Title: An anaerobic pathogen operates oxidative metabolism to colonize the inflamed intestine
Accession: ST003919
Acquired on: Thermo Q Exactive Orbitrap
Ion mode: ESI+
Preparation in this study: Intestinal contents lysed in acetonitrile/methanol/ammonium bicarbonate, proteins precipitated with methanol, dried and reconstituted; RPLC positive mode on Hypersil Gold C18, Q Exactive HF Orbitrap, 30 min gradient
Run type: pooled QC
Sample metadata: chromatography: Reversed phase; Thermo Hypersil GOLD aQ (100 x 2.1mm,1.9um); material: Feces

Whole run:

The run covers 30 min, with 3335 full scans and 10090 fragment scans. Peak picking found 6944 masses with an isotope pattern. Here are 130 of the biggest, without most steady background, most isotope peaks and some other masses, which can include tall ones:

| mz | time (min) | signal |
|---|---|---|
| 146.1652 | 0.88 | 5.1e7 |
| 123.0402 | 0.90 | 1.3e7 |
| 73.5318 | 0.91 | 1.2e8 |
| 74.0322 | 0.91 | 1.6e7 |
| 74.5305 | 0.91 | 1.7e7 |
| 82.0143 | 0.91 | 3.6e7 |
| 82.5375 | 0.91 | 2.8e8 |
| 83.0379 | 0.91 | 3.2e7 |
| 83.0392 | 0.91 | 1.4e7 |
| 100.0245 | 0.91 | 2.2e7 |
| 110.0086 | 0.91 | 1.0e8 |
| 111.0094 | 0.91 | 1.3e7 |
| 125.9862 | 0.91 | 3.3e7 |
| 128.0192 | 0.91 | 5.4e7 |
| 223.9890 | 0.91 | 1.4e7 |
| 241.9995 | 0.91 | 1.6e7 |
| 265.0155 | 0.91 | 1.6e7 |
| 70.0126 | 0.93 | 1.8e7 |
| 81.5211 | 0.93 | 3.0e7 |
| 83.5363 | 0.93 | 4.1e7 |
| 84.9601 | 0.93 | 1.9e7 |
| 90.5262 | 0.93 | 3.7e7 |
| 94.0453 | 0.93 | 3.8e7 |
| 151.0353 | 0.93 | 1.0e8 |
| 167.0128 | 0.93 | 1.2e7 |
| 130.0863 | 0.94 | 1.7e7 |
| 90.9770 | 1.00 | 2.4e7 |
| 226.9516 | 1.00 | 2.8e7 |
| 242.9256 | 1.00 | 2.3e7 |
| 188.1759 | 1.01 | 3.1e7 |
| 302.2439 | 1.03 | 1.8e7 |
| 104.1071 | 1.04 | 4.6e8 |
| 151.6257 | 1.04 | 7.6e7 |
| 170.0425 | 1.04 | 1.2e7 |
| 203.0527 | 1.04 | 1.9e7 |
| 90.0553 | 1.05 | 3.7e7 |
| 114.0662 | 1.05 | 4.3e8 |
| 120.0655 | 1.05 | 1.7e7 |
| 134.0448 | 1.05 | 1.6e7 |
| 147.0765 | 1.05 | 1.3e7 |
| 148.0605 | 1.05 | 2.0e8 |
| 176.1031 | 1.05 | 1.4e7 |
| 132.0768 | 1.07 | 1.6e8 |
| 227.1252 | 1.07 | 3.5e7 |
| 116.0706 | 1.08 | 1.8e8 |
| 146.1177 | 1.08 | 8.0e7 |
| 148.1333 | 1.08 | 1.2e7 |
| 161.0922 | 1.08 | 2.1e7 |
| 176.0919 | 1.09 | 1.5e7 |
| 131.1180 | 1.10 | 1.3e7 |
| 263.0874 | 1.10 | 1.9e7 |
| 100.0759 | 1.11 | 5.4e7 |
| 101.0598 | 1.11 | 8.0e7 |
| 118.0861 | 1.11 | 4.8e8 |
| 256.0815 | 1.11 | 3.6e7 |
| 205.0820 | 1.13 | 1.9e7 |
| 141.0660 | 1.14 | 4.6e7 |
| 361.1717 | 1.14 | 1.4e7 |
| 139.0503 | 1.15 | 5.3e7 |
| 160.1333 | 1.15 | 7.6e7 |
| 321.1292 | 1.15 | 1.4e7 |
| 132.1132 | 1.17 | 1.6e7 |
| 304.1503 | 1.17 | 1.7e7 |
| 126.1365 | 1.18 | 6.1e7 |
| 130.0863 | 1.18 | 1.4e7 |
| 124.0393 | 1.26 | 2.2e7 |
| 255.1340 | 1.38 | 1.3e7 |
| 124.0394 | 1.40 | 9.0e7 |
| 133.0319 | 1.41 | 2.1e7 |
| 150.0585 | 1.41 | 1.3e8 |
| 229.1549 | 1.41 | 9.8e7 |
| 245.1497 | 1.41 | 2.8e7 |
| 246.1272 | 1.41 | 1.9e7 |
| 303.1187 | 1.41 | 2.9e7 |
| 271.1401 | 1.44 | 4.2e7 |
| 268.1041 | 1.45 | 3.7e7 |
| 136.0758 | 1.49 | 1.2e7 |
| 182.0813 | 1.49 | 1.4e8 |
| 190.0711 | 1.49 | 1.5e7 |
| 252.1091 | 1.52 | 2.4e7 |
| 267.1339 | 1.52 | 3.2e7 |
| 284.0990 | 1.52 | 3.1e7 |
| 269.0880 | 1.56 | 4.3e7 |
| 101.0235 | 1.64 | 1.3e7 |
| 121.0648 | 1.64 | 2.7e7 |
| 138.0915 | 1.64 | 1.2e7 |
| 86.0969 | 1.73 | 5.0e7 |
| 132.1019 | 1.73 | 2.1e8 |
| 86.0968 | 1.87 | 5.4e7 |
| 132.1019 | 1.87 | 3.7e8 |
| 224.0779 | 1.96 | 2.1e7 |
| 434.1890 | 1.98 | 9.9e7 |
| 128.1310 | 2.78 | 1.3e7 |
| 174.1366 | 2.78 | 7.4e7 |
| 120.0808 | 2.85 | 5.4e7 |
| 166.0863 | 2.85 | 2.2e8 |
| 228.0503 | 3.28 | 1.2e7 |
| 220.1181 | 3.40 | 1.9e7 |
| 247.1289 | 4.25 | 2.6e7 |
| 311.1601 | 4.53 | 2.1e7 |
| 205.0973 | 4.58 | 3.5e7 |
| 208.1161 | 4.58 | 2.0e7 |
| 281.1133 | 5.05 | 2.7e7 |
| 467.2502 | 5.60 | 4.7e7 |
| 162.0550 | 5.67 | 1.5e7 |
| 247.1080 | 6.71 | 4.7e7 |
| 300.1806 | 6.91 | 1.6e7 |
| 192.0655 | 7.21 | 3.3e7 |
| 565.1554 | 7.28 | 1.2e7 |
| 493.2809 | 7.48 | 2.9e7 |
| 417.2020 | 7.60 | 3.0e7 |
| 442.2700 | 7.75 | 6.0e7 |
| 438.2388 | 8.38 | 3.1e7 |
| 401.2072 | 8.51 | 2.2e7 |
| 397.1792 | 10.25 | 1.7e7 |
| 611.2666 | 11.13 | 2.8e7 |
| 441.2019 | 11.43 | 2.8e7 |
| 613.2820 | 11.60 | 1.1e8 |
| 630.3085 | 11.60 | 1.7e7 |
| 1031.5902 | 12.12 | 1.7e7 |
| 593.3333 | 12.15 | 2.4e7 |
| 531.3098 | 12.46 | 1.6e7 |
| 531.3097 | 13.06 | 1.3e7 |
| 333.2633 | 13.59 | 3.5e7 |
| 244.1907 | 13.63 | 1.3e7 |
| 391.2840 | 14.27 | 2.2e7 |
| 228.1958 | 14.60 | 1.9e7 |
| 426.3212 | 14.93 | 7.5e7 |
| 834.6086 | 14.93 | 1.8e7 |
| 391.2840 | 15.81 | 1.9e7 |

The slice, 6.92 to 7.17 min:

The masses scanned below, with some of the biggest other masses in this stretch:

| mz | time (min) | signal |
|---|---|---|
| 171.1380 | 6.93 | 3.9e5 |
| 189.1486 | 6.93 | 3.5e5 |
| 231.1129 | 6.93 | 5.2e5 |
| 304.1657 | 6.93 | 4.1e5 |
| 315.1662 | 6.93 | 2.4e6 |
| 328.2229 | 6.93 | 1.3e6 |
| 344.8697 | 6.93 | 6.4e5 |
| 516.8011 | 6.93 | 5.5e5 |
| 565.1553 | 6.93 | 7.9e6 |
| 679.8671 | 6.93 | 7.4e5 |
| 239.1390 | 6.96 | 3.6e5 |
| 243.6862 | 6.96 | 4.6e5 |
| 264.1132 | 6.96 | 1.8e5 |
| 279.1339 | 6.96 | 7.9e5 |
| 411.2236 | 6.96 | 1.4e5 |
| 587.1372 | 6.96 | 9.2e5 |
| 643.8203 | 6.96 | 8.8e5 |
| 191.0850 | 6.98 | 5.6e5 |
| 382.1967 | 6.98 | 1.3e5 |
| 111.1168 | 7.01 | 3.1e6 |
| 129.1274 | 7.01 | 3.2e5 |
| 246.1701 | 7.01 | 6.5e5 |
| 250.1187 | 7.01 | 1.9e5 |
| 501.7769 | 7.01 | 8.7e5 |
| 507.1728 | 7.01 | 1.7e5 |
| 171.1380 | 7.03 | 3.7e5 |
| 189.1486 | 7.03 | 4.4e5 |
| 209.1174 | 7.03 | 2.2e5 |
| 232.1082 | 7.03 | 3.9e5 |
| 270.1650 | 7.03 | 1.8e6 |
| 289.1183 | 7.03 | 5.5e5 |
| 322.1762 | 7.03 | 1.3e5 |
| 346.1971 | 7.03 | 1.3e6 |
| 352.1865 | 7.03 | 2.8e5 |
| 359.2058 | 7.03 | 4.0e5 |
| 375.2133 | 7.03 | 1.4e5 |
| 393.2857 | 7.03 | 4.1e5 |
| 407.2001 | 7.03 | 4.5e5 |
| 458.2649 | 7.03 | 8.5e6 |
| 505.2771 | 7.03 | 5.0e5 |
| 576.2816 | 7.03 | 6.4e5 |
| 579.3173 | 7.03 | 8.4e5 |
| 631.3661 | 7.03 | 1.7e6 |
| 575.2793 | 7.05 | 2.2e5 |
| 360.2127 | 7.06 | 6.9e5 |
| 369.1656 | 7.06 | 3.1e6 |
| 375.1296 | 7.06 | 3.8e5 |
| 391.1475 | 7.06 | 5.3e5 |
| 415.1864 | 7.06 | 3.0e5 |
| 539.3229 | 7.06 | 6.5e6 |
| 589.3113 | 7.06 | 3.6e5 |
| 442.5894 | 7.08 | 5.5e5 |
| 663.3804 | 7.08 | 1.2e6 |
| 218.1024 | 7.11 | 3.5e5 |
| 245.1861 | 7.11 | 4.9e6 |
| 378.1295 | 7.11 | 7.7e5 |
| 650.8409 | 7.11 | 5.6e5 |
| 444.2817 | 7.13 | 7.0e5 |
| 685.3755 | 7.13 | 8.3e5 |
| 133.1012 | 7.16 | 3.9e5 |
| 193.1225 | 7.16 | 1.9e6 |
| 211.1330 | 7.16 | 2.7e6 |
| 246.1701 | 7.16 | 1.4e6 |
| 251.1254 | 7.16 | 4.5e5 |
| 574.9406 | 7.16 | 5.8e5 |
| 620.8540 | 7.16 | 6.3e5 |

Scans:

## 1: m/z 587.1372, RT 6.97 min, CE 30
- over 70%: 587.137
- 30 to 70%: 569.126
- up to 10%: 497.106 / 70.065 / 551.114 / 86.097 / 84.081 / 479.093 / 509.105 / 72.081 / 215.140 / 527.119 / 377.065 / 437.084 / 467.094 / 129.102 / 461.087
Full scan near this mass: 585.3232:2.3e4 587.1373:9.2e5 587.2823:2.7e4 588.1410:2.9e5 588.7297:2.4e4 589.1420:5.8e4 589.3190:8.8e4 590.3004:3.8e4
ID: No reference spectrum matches. No confident formula. Losses from the precursor: H2O to 569.126. By mass alone: 86.097 C5H12N+, 84.081 C5H10N+, 72.081 C4H10N+, 70.065 C4H8N+.

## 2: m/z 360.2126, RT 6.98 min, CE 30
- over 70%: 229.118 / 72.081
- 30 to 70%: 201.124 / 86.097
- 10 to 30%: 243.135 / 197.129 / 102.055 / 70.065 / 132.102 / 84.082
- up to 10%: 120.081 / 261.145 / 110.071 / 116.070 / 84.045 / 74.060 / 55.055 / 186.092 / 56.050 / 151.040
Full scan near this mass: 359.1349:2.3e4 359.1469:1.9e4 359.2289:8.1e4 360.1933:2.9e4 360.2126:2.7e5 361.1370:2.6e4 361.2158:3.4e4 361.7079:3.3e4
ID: Likely formula C16H29N3O6 ([M+H]+, ion C16H30N3O6+). (p = 0.96).
Chance of each structure for C16H29N3O6 [M+H]+: Val-Glu-Ile, CCC(C)C(NC(=O)C(CCC(=O)O)NC(=O)C(N)C(C)C)C(=O)O 7% | Glu-Val-Ile, CCC(C)C(NC(=O)C(NC(=O)C(N)CCC(=O)O)C(C)C)C(=O)O 3% | not listed 90%
Fragment ions: 55.055 C4H7+ | 56.050 C3H6N+ | 70.065 C4H8N+ | 72.081 C4H10N+ | 74.060 C3H8NO+ | 84.045 C4H6NO+ | 84.082 C5H10N+ | 86.097 C5H12N+ | 102.055 C4H8NO2+ | 110.071 C5H8N3+ | 116.070 C5H10NO2+ | 120.081 C8H10N+ | 132.102 C6H14NO2+ | 151.040 C8H7O3+ | 186.092 C12H12NO+ | 197.129 C10H17N2O2+ | 201.124 C9H17N2O3+ | 229.118 C10H17N2O4+ | 243.135 C11H19N2O4+ | 261.145 C11H21N2O5+ (C5H9NO lost)

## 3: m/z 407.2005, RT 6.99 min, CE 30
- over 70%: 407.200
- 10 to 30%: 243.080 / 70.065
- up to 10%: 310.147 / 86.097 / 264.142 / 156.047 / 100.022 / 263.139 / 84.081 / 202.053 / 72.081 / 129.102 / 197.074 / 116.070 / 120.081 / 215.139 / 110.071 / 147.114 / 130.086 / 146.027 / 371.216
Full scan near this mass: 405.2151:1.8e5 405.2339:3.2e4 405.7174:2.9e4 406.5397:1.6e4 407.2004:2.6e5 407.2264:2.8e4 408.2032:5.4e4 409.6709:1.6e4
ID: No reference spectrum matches. Formula candidates: C21H31N2O4S+ 0.21. By mass alone: 129.102 C6H13N2O+, 120.081 C8H10N+, 116.070 C5H10NO2+, 110.071 C5H8N3+, 86.097 C5H12N+, 84.081 C5H10N+, 72.081 C4H10N+, 70.065 C4H8N+.

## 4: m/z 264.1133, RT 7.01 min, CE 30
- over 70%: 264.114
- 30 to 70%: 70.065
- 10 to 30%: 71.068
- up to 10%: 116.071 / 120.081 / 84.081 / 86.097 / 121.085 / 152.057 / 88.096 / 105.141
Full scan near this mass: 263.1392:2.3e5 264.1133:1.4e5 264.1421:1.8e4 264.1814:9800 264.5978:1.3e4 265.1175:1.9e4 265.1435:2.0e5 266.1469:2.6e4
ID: Tentative composition C16H14N3O+. (p = 0.65).
Fragment ions: 70.065 C4H8N+ | 120.081 C8H10N+ | 264.114 precursor

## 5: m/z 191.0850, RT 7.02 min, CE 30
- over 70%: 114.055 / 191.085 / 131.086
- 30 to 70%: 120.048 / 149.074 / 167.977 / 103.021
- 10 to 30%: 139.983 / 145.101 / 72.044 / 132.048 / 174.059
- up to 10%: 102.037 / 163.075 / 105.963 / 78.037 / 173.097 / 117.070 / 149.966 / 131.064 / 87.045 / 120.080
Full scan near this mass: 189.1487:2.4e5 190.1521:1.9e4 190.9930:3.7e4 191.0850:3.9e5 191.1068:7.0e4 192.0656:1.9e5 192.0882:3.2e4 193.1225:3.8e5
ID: Likely formula C7H14N2O2S ([M+H]+, ion C7H15N2O2S+). (p = 0.85).
Chance of each structure for C7H14N2O2S [M+H]+: S-[2-(3-aminopropanoylamino)ethyl] ethanethioate, CC(=O)SCCNC(=O)CCN 38% | CC(=O)NCCC(=O)SCCN (in silico) 4% | not listed 58%
Fragment ions: 72.044 C3H6NO+ | 78.037 C2H8NS+ | 87.045 C4H7O2+ | 102.037 C4H8NS+ (C3H7NO2 lost) | 103.021 C4H7OS+ (C3H8N2O lost) | 114.055 C5H8NO2+ (C2H7NS lost) | 120.048 C4H10NOS+ (C3H5NO lost) | 131.064 C5H11N2S+ (C2H4O2 lost) | 132.048 C5H10NOS+ (C2H5NO lost) | 149.074 C5H13N2OS+ (C2H2O lost) | 174.059 C7H12NO2S+ (NH3 lost) | 191.085 precursor

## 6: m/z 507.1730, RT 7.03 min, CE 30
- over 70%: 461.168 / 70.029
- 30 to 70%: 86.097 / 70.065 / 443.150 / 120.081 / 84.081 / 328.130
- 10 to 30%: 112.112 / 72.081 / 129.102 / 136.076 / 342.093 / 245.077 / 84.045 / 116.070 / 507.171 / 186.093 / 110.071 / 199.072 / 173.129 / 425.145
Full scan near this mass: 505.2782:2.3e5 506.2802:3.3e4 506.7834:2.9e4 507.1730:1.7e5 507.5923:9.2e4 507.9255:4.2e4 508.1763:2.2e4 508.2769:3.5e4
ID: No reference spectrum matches. Formula candidates: C22H27N4O10+ 0.12. Losses from the precursor: CH2O2 to 461.168. By mass alone: 173.129 C8H17N2O2+, 136.076 C8H10NO+, 129.102 C6H13N2O+, 120.081 C8H10N+, 116.070 C5H10NO2+, 112.112 C7H14N+, 110.071 C5H8N3+, 86.097 C5H12N+, 84.081 C5H10N+, 72.081 C4H10N+, 70.065 C4H8N+, 70.029 C3H4NO+.

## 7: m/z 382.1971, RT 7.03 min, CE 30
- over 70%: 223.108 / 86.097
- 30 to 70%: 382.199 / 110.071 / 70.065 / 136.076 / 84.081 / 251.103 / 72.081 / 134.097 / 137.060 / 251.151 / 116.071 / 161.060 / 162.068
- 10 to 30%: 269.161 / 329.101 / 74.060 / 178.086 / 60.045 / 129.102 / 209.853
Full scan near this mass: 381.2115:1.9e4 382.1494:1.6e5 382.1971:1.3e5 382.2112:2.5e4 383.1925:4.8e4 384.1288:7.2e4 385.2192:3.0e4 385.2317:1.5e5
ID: [M+H]+ of C18H27N3O6; a weak lead is Leu-Ser-Tyr, CC(C)CC(N)C(=O)NC(CO)C(=O)NC(Cc1ccc(O)cc1)C(=O)O or something close to it. (p = 0.51) The spectrum may be mixed.
Fragment ions: 60.045 C2H6NO+ | 70.065 C4H8N+ | 72.081 C4H10N+ | 74.060 C3H8NO+ | 84.081 C5H10N+ | 86.097 C5H12N+ | 110.071 C5H8N3+ | 116.071 C5H10NO2+ | 129.102 C6H13N2O+ | 134.097 C9H12N+ | 136.076 C8H10NO+ | 137.060 C8H9O2+ | 161.060 C10H9O2+ | 162.068 C10H10O2+• | 178.086 C10H12NO2+ | 223.108 C11H15N2O3+ | 251.103 C12H15N2O4+ | 382.199 precursor

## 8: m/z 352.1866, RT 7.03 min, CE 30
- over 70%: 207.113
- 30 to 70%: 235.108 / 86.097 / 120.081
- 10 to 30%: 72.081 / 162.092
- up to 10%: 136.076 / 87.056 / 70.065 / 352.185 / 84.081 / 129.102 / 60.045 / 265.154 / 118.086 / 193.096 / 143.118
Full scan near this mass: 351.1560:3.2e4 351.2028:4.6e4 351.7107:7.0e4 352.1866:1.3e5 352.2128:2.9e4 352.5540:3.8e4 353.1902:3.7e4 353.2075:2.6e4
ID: Likely Ser-Phe-Val, CC(C)C(NC(=O)C(Cc1ccccc1)NC(=O)C(N)CO)C(=O)O or a close isomer (C17H25N3O5, [M+H]+). (p = 0.73) The spectrum may be mixed.
Fragment ions: 60.045 C2H6NO+ | 70.065 C4H8N+ | 72.081 C4H10N+ | 84.081 C5H10N+ | 86.097 C5H12N+ | 87.056 C3H7N2O+ | 118.086 C5H12NO2+ | 120.081 C8H10N+ | 129.102 C6H13N2O+ | 136.076 C8H10NO+ | 143.118 C7H15N2O+ | 162.092 C10H12NO+ | 207.113 C11H15N2O2+ | 235.108 C12H15N2O3+ | 265.154 C14H21N2O3+ (C3H5NO2 lost) | 352.185 precursor

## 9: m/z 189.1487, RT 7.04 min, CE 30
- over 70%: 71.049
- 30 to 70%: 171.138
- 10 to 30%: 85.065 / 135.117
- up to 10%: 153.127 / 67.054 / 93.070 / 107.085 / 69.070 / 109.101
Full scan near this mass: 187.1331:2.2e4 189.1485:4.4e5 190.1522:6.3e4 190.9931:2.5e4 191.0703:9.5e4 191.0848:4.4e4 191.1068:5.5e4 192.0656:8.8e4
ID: Likely formula C10H20O3 ([M+H]+, ion C10H21O3+). (p = 0.97).
Chance of each structure for C10H20O3 [M+H]+: 10-Hydroxydecanoic acid, O=C(O)CCCCCCCCCO 6% | 2,6-Dimethyl-7-octene-2,3,6-triol, C=CC(C)(O)CCC(O)C(C)(C)O 4% | not listed 90%
Fragment ions: 67.054 C5H7+ | 69.070 C5H9+ | 71.049 C4H7O+ | 85.065 C5H9O+ | 93.070 C7H9+ | 107.085 C8H11+ | 109.101 C8H13+ | 135.117 C10H15+ (3 H2O lost) | 153.127 C10H17O+ (2 H2O lost) | 171.138 C10H19O2+ (H2O lost)

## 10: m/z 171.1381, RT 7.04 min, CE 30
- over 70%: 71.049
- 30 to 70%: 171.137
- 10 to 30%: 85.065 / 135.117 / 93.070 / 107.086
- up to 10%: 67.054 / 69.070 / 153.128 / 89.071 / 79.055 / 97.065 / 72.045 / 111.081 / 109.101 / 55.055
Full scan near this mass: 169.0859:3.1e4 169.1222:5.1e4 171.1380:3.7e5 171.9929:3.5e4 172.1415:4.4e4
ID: Appears at about the same time as scan 9, and the two masses fit one molecule, C10H20O3, as [M+H]+ there and [M+H-H2O]+ here. So this ion is probably C10H19O2+.
Fragment ions: 55.055 C4H7+ | 67.054 C5H7+ | 69.070 C5H9+ | 71.049 C4H7O+ | 79.055 C6H7+ | 85.065 C5H9O+ (C5H10O lost) | 93.070 C7H9+ | 97.065 C6H9O+ (C4H10O lost) | 107.086 C8H11+ | 109.101 C8H13+ (C2H6O2 lost) | 111.081 C7H11O+ (C3H8O lost) | 135.117 C10H15+ (2 H2O lost) | 153.128 C10H17O+ (H2O lost) | 171.137 precursor

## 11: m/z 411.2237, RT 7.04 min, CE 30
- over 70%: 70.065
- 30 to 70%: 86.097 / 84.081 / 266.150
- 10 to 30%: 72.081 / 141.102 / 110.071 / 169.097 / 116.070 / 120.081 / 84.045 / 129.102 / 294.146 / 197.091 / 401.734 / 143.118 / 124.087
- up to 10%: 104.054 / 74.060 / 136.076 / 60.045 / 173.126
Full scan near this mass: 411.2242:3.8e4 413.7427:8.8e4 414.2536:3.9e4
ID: Tentative composition C19H31N4O6+. (p = 0.61).
Fragment ions: 60.045 C2H6NO+ | 70.065 C4H8N+ | 72.081 C4H10N+ | 74.060 C3H8NO+ | 84.045 C4H6NO+ | 84.081 C5H10N+ | 86.097 C5H12N+ | 110.071 C5H8N3+ | 116.070 C5H10NO2+ | 120.081 C8H10N+ | 124.087 C6H10N3+ | 129.102 C6H13N2O+ | 136.076 C8H10NO+ | 141.102 C7H13N2O+ | 143.118 C7H15N2O+ | 169.097 C8H13N2O2+ | 197.091 C9H13N2O3+ | 266.150 C13H20N3O3+ | 294.146 C14H20N3O4+

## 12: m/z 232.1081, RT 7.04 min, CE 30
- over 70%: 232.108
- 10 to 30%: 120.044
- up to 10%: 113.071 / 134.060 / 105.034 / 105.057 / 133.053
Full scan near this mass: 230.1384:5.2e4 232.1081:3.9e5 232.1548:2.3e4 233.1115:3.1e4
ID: Composition C12H14N3O2+; not identified further. (p = 0.98).
Fragment ions: 105.034 C7H5O+ | 113.071 C5H9N2O+ | 120.044 C7H6NO+ | 134.060 C8H8NO+ (C4H6N2O lost) | 232.108 precursor

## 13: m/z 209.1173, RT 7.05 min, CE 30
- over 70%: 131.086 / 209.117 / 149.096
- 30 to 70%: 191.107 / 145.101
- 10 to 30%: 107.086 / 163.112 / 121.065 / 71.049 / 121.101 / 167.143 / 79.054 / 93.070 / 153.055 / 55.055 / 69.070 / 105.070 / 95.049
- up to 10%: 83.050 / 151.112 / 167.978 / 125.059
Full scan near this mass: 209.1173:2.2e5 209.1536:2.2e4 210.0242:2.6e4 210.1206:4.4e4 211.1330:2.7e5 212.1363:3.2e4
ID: [M+H-H2O]+ of C12H18O4; a weak lead is 12-hydroxyjasmonic acid, O=C(O)CC1CCC(=O)C1CC=CCCO or something close to it. (p = 0.63).
Chance of each structure for C12H18O4 [M+H-H2O]+: 12-hydroxyjasmonic acid, O=C(O)CC1CCC(=O)C1CC=CCCO 11% | 4'-hydroxyjasmonic acid, CC(O)C=CCC1C(=O)CCC1CC(=O)O 6% | not listed 83%
Fragment ions: 55.055 C4H7+ | 69.070 C5H9+ | 71.049 C4H7O+ | 79.054 C6H7+ | 83.050 C5H7O+ | 93.070 C7H9+ | 95.049 C6H7O+ | 105.070 C8H9+ | 107.086 C8H11+ | 121.065 C8H9O+ (C4H8O2 lost) | 121.101 C9H13+ (C3H4O3 lost) | 125.059 C7H9O2+ (C5H8O lost) | 131.086 C10H11+ (C2H6O3 lost) | 145.101 C11H13+ (CH2O2 + H2O lost) | 149.096 C10H13O+ (C2H4O2 lost) | 151.112 C10H15O+ (C2H2O2 lost) | 153.055 C8H9O3+ (C4H8 lost) | 163.112 C11H15O+ (CH2O2 lost) | 191.107 C12H15O2+ (H2O lost) | 209.117 precursor

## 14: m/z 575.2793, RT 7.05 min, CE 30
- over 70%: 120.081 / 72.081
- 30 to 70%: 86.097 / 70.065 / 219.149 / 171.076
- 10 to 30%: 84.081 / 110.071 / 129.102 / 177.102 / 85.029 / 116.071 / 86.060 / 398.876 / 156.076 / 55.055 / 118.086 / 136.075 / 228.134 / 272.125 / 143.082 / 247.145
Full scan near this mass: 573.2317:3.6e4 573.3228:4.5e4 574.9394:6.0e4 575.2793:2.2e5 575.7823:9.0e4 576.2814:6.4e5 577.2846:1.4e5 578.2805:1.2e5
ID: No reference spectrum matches. No confident formula. By mass alone: 171.076 C7H11N2O3+, 156.076 C6H10N3O2+, 143.082 C6H11N2O2+, 136.075 C8H10NO+, 129.102 C6H13N2O+, 120.081 C8H10N+, 116.071 C5H10NO2+, 110.071 C5H8N3+, 86.097 C5H12N+, 86.060 C4H8NO+, 85.029 C4H5O2+, 84.081 C5H10N+, 72.081 C4H10N+, 70.065 C4H8N+, 55.055 C4H7+.

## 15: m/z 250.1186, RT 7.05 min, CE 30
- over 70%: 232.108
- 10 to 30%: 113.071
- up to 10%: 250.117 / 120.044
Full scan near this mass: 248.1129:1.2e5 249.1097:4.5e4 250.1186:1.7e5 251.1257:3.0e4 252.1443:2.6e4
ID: Composition C12H16N3O3+; not identified further. (p = 0.99).
Fragment ions: 113.071 C5H9N2O+ | 120.044 C7H6NO+ | 232.108 C12H14N3O2+ (H2O lost) | 250.117 precursor

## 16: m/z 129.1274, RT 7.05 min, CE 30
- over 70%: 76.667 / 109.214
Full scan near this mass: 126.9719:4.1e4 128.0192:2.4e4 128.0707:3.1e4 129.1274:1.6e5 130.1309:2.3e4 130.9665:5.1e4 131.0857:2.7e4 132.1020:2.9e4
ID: Composition C8H17O+; not identified further. A better scan would help confirm this. Much of the strong signal is not assigned to this ion.

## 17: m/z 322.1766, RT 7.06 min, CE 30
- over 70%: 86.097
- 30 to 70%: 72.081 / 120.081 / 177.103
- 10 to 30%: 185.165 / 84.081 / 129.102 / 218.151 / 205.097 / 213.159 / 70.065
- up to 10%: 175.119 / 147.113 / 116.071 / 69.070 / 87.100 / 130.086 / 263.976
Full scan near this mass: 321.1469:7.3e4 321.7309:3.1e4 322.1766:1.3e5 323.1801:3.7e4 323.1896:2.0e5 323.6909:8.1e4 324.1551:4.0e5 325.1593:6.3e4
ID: Likely formula C16H23N3O4 ([M+H]+, ion C16H24N3O4+). (p = 0.92).
Fragment ions: 69.070 C5H9+ | 70.065 C4H8N+ | 72.081 C4H10N+ | 84.081 C5H10N+ | 86.097 C5H12N+ | 116.071 C5H10NO2+ | 120.081 C8H10N+ | 129.102 C6H13N2O+ | 130.086 C6H12NO2+ | 147.113 C6H15N2O2+ | 177.103 C10H13N2O+ | 185.165 C10H21N2O+ | 205.097 C11H13N2O2+ | 213.159 C11H21N2O2+ | 218.151 C9H20N3O3+

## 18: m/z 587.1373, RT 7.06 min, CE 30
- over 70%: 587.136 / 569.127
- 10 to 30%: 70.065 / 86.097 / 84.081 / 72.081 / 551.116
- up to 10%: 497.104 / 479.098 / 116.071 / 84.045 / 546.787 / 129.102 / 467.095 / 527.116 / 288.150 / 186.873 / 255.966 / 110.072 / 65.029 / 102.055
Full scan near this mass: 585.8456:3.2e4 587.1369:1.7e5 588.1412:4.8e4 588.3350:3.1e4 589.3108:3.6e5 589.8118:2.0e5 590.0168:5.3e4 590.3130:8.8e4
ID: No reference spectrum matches. No confident formula. Losses from the precursor: H2O to 569.127, 2 H2O to 551.116. By mass alone: 129.102 C6H13N2O+, 116.071 C5H10NO2+, 86.097 C5H12N+, 84.081 C5H10N+, 84.045 C4H6NO+, 72.081 C4H10N+, 70.065 C4H8N+.

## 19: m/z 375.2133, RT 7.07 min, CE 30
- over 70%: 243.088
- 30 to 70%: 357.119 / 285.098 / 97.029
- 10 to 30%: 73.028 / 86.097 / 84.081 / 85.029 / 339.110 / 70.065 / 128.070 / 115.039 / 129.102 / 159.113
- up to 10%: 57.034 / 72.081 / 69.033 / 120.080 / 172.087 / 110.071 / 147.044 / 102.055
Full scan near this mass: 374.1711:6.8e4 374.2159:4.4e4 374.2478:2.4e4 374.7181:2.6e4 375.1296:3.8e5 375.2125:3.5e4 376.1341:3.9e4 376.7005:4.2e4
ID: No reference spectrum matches. No confident formula. By mass alone: 172.087 C10H10N3+, 159.113 C7H15N2O2+, 129.102 C6H13N2O+, 128.070 C6H10NO2+, 120.080 C8H10N+, 115.039 C5H7O3+, 110.071 C5H8N3+, 102.055 C4H8NO2+, 97.029 C5H5O2+, 86.097 C5H12N+, 85.029 C4H5O2+, 84.081 C5H10N+, 73.028 C3H5O2+, 72.081 C4H10N+, 70.065 C4H8N+, 69.033 C4H5O+, 57.034 C3H5O+. The spectrum may be mixed.

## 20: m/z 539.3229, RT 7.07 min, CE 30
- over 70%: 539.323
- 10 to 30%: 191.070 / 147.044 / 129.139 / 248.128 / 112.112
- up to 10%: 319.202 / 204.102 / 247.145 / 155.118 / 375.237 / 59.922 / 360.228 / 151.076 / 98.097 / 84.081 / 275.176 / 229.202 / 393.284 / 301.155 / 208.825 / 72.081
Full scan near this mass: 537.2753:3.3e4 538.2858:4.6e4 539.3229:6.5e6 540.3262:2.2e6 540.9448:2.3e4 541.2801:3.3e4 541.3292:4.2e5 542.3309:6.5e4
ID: Likely formula C30H42N4O5 ([M+H]+, ion C30H43N4O5+). (p = 0.97).
Chance of each structure for C30H42N4O5 [M+H]+: COc1ccc(C=CC(=O)N2CCCCNCCCNC(c3ccc(O)cc3)CC(=O)NCCC2)cc1OC (in silico) 13% | not listed 87%
Fragment ions: 72.081 C4H10N+ | 84.081 C5H10N+ | 98.097 C6H12N+ | 112.112 C7H14N+ | 129.139 C7H17N2+ | 147.044 C9H7O2+ | 151.076 C9H11O2+ | 155.118 C8H15N2O+ | 191.070 C11H11O3+ | 204.102 C12H14NO2+ | 229.202 C11H25N4O+ | 247.145 C14H19N2O2+ | 248.128 C14H18NO3+ | 275.176 C16H23N2O2+ | 301.155 C17H21N2O3+ | 319.202 C18H27N2O3+ | 360.228 C20H30N3O3+ | 539.323 precursor

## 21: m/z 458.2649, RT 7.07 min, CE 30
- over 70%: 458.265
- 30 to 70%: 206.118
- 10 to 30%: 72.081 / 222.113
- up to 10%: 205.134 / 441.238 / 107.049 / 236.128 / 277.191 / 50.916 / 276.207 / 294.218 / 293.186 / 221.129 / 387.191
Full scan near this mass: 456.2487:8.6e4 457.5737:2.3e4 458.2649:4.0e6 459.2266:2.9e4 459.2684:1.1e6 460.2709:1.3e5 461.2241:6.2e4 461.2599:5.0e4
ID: Likely formula C25H35N3O5 ([M+H]+, ion C25H36N3O5+). (p = 0.99).
Chance of each structure for C25H35N3O5 [M+H]+: NCCCCN(CCCNC(=O)CCc1ccc(O)cc1)C(=O)CCc1ccc(O)c(O)c1 (in silico) 10% | NCCCCN(CCCNC(=O)CCc1ccc(O)c(O)c1)C(=O)CCc1ccc(O)cc1 (in silico) 6% | not listed 84%
Fragment ions: 72.081 C4H10N+ | 107.049 C7H7O+ | 205.134 C12H17N2O+ | 206.118 C12H16NO2+ | 221.129 C12H17N2O2+ | 222.113 C12H16NO3+ | 236.128 C13H18NO3+ | 276.207 C16H26N3O+ | 277.191 C16H25N2O2+ | 293.186 C16H25N2O3+ | 294.218 C16H28N3O2+ | 387.191 C21H27N2O5+ (C4H9N lost) | 441.238 C25H33N2O5+ (NH3 lost) | 458.265 precursor

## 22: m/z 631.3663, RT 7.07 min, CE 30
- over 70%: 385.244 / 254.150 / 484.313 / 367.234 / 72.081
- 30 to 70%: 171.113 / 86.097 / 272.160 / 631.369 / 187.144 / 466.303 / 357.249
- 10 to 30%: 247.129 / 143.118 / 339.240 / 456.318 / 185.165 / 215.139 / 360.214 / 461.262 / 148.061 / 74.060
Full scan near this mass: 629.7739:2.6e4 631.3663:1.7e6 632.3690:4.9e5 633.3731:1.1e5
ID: Likely formula C28H50N6O10 ([M+H]+, ion C28H51N6O10+). (p = 1.00).
Fragment ions: 72.081 C4H10N+ | 74.060 C3H8NO+ | 86.097 C5H12N+ | 143.118 C7H15N2O+ | 148.061 C5H10NO4+ | 171.113 C8H15N2O2+ | 185.165 C10H21N2O+ | 187.144 C9H19N2O2+ | 215.139 C10H19N2O3+ | 247.129 C10H19N2O5+ | 254.150 C12H20N3O3+ | 272.160 C12H22N3O4+ | 339.240 C17H31N4O3+ | 357.249 C17H33N4O4+ | 360.214 C16H30N3O6+ | 461.262 C20H37N4O8+ | 631.369 precursor

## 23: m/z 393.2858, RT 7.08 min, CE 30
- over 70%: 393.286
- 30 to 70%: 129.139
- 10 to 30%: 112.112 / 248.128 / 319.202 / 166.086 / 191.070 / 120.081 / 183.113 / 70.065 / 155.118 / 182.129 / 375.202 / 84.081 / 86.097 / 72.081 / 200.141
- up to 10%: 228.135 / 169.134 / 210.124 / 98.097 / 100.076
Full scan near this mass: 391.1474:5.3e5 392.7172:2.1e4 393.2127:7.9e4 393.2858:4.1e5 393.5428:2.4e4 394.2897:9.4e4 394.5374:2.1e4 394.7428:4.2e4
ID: Likely formula C21H36N4O3 ([M+H]+, ion C21H37N4O3+). A better scan would help confirm this. (p = 0.87).
Chance of each structure for C21H36N4O3 [M+H]+: COc1ccc(C=CC(=O)NCCCNCCCCNCCCN)cc1OC (in silico) 12% | not listed 88%
Fragment ions: 70.065 C4H8N+ | 72.081 C4H10N+ | 84.081 C5H10N+ | 86.097 C5H12N+ | 98.097 C6H12N+ | 100.076 C5H10NO+ | 112.112 C7H14N+ | 120.081 C8H10N+ | 129.139 C7H17N2+ | 155.118 C8H15N2O+ | 166.086 C9H12NO2+ | 169.134 C9H17N2O+ | 182.129 C9H16N3O+ | 183.113 C9H15N2O2+ | 191.070 C11H11O3+ | 210.124 C10H16N3O2+ | 228.135 C10H18N3O3+ | 248.128 C14H18NO3+ | 319.202 C18H27N2O3+ (C3H10N2 lost) | 393.286 precursor

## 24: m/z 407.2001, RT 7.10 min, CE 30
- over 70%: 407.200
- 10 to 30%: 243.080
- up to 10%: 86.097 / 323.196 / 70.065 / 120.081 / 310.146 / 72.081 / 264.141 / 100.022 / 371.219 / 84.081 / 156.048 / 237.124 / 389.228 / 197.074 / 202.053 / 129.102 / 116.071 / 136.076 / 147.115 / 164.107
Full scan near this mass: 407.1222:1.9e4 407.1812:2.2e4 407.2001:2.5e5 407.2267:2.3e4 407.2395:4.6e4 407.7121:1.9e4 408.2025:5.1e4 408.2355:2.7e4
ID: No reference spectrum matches. Formula candidates: C21H31N2O4S+ 0.57. Top candidate: [M+H]+ of C21H30N2O4S. Assuming C21H31N2O4S+: fragment formulas: 323.196 C17H27N2O4+, 264.141 C15H22NOS+, 243.080 C10H15N2O3S+, 237.124 C12H17N2O3+, 197.074 C9H13N2OS+, 164.107 C10H14NO+, 156.048 C7H10NOS+, 136.076 C8H10NO+, 129.102 C6H13N2O+, 120.081 C8H10N+, 116.071 C5H10NO2+, 100.022 C4H6NS+, 86.097 C5H12N+, 84.081 C5H10N+, 72.081 C4H10N+, 70.065 C4H8N+.

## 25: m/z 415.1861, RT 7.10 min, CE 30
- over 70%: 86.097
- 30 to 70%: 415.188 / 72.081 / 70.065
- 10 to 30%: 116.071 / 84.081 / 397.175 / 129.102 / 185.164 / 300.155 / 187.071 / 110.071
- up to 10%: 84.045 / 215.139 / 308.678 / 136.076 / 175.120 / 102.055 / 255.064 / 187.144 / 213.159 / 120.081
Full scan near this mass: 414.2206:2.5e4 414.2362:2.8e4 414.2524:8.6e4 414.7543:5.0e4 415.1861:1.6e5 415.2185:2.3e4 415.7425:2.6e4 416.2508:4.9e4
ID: Likely formula C22H26N2O6 ([M+H]+, ion C22H27N2O6+). (p = 0.78).
Chance of each structure for C22H26N2O6 [M+H]+: CC(=O)c1c(O)c(C)c(O)c2c1OC1=CC(=O)C(=C(C)NCCCCN)C(=O)C12C 48% | not listed 52%
Fragment ions: 70.065 C4H8N+ | 72.081 C4H10N+ | 84.045 C4H6NO+ | 84.081 C5H10N+ | 86.097 C5H12N+ | 102.055 C4H8NO2+ | 116.071 C5H10NO2+ | 120.081 C8H10N+ | 129.102 C6H13N2O+ | 136.076 C8H10NO+ | 185.164 C10H21N2O+ | 187.071 C7H11N2O4+ | 187.144 C9H19N2O2+ | 213.159 C11H21N2O2+ | 215.139 C10H19N2O3+ | 397.175 C22H25N2O5+ (H2O lost) | 415.188 precursor

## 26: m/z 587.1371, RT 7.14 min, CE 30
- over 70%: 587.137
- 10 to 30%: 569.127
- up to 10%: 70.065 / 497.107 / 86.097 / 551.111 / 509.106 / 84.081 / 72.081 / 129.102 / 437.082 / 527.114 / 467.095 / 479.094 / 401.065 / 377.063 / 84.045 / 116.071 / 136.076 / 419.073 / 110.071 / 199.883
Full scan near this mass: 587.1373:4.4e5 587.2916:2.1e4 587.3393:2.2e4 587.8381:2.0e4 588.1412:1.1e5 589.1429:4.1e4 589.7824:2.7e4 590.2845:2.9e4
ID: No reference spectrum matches. No confident formula. Losses from the precursor: H2O to 569.127. By mass alone: 136.076 C8H10NO+, 129.102 C6H13N2O+, 116.071 C5H10NO2+, 110.071 C5H8N3+, 86.097 C5H12N+, 84.081 C5H10N+, 84.045 C4H6NO+, 72.081 C4H10N+, 70.065 C4H8N+.

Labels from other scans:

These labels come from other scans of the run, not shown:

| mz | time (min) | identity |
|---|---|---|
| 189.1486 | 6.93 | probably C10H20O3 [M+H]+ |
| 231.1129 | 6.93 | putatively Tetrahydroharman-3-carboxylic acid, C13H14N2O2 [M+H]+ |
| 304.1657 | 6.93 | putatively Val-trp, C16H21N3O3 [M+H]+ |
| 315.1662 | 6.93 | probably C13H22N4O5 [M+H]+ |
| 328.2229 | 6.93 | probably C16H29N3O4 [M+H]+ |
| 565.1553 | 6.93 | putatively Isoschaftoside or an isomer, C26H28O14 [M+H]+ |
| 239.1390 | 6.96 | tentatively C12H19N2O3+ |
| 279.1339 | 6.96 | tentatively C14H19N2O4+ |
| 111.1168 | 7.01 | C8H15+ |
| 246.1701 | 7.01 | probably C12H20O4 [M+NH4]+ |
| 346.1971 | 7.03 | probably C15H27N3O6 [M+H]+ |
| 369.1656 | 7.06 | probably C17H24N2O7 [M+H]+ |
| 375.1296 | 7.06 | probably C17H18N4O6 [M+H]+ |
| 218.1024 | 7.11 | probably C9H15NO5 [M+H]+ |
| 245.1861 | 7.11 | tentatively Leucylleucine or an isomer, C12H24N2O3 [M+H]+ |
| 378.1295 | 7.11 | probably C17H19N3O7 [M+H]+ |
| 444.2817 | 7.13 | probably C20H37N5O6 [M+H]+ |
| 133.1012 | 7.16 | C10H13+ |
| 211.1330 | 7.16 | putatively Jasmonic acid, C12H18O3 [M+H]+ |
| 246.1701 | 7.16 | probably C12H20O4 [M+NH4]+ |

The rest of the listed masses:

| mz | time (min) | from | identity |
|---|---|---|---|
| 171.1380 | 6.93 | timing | probably [M+H-H2O]+ of the molecule that gives 189.1486 (C10H20O3) |
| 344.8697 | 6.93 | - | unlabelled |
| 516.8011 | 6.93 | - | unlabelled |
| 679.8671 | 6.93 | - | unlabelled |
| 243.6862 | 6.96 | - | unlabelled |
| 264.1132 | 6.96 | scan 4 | tentatively C16H14N3O+ |
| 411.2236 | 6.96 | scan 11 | tentatively C19H31N4O6+ |
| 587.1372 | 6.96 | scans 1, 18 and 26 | unlabelled |
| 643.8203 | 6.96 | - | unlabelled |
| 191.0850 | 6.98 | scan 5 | probably C7H14N2O2S [M+H]+ |
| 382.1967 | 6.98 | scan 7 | tentatively Leu-Ser-Tyr or an isomer, C18H27N3O6 [M+H]+ (the spectrum may be mixed) |
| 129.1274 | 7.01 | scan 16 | probably C8H17O+ (the spectrum may be mixed) |
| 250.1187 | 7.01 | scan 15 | C12H16N3O3+ |
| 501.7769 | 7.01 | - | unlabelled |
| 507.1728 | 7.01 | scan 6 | unlabelled |
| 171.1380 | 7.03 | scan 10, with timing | probably [M+H-H2O]+ of the molecule that gives 189.1486 (C10H20O3) |
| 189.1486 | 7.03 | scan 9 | probably C10H20O3 [M+H]+ |
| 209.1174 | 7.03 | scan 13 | tentatively 12-hydroxyjasmonic acid or an isomer, C12H18O4 [M+H-H2O]+ |
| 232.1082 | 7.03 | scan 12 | C12H14N3O2+ |
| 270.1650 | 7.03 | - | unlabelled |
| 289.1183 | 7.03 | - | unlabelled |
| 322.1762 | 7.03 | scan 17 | probably C16H23N3O4 [M+H]+ |
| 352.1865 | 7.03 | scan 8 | likely Ser-Phe-Val or an isomer, C17H25N3O5 [M+H]+ (the spectrum may be mixed) |
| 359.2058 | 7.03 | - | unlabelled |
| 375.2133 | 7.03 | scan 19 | unlabelled |
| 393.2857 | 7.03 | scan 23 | probably C21H36N4O3 [M+H]+ |
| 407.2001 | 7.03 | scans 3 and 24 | unlabelled |
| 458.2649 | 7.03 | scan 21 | probably C25H35N3O5 [M+H]+ |
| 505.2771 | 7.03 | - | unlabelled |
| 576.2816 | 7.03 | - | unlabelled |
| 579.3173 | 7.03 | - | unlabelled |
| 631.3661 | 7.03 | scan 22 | probably C28H50N6O10 [M+H]+ |
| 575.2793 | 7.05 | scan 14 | unlabelled |
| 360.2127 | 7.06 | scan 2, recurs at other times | probably C16H29N3O6 [M+H]+ (perhaps background, or a peak's tail) |
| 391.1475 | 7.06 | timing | probably [M+Na]+ of the molecule that gives 369.1656 (C17H24N2O7) |
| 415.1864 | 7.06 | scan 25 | probably C22H26N2O6 [M+H]+ |
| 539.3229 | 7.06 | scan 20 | probably C30H42N4O5 [M+H]+ |
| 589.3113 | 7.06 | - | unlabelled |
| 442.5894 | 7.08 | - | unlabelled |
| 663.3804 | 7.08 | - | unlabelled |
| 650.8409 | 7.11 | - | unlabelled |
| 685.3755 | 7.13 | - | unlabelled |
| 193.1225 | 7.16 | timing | probably [M+H-H2O]+ of the molecule that gives 211.1330 (putatively Jasmonic acid) |
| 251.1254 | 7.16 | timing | probably [M+Na]+ of the molecule that gives 246.1701 (C12H20O4) |
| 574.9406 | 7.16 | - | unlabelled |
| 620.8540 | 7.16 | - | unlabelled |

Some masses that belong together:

- At 6.93 min, 2 masses probably come from one molecule, C10H20O3: 189.1486 [M+H]+ and 171.1380 [M+H-H2O]+.
- At 7.03 min, 2 masses probably come from one molecule, C10H20O3: 189.1486 [M+H]+ and 171.1380 [M+H-H2O]+.
- At 7.06 min, 2 masses probably come from one molecule, C17H24N2O7: 369.1656 [M+H]+ and 391.1475 [M+Na]+.
- At 7.16 min, 2 masses probably come from one molecule, putatively Jasmonic acid (C12H18O3): 211.1330 [M+H]+ and 193.1225 [M+H-H2O]+.
- At 7.16 min, 2 masses probably come from one molecule, C12H20O4: 246.1701 [M+NH4]+ and 251.1254 [M+Na]+.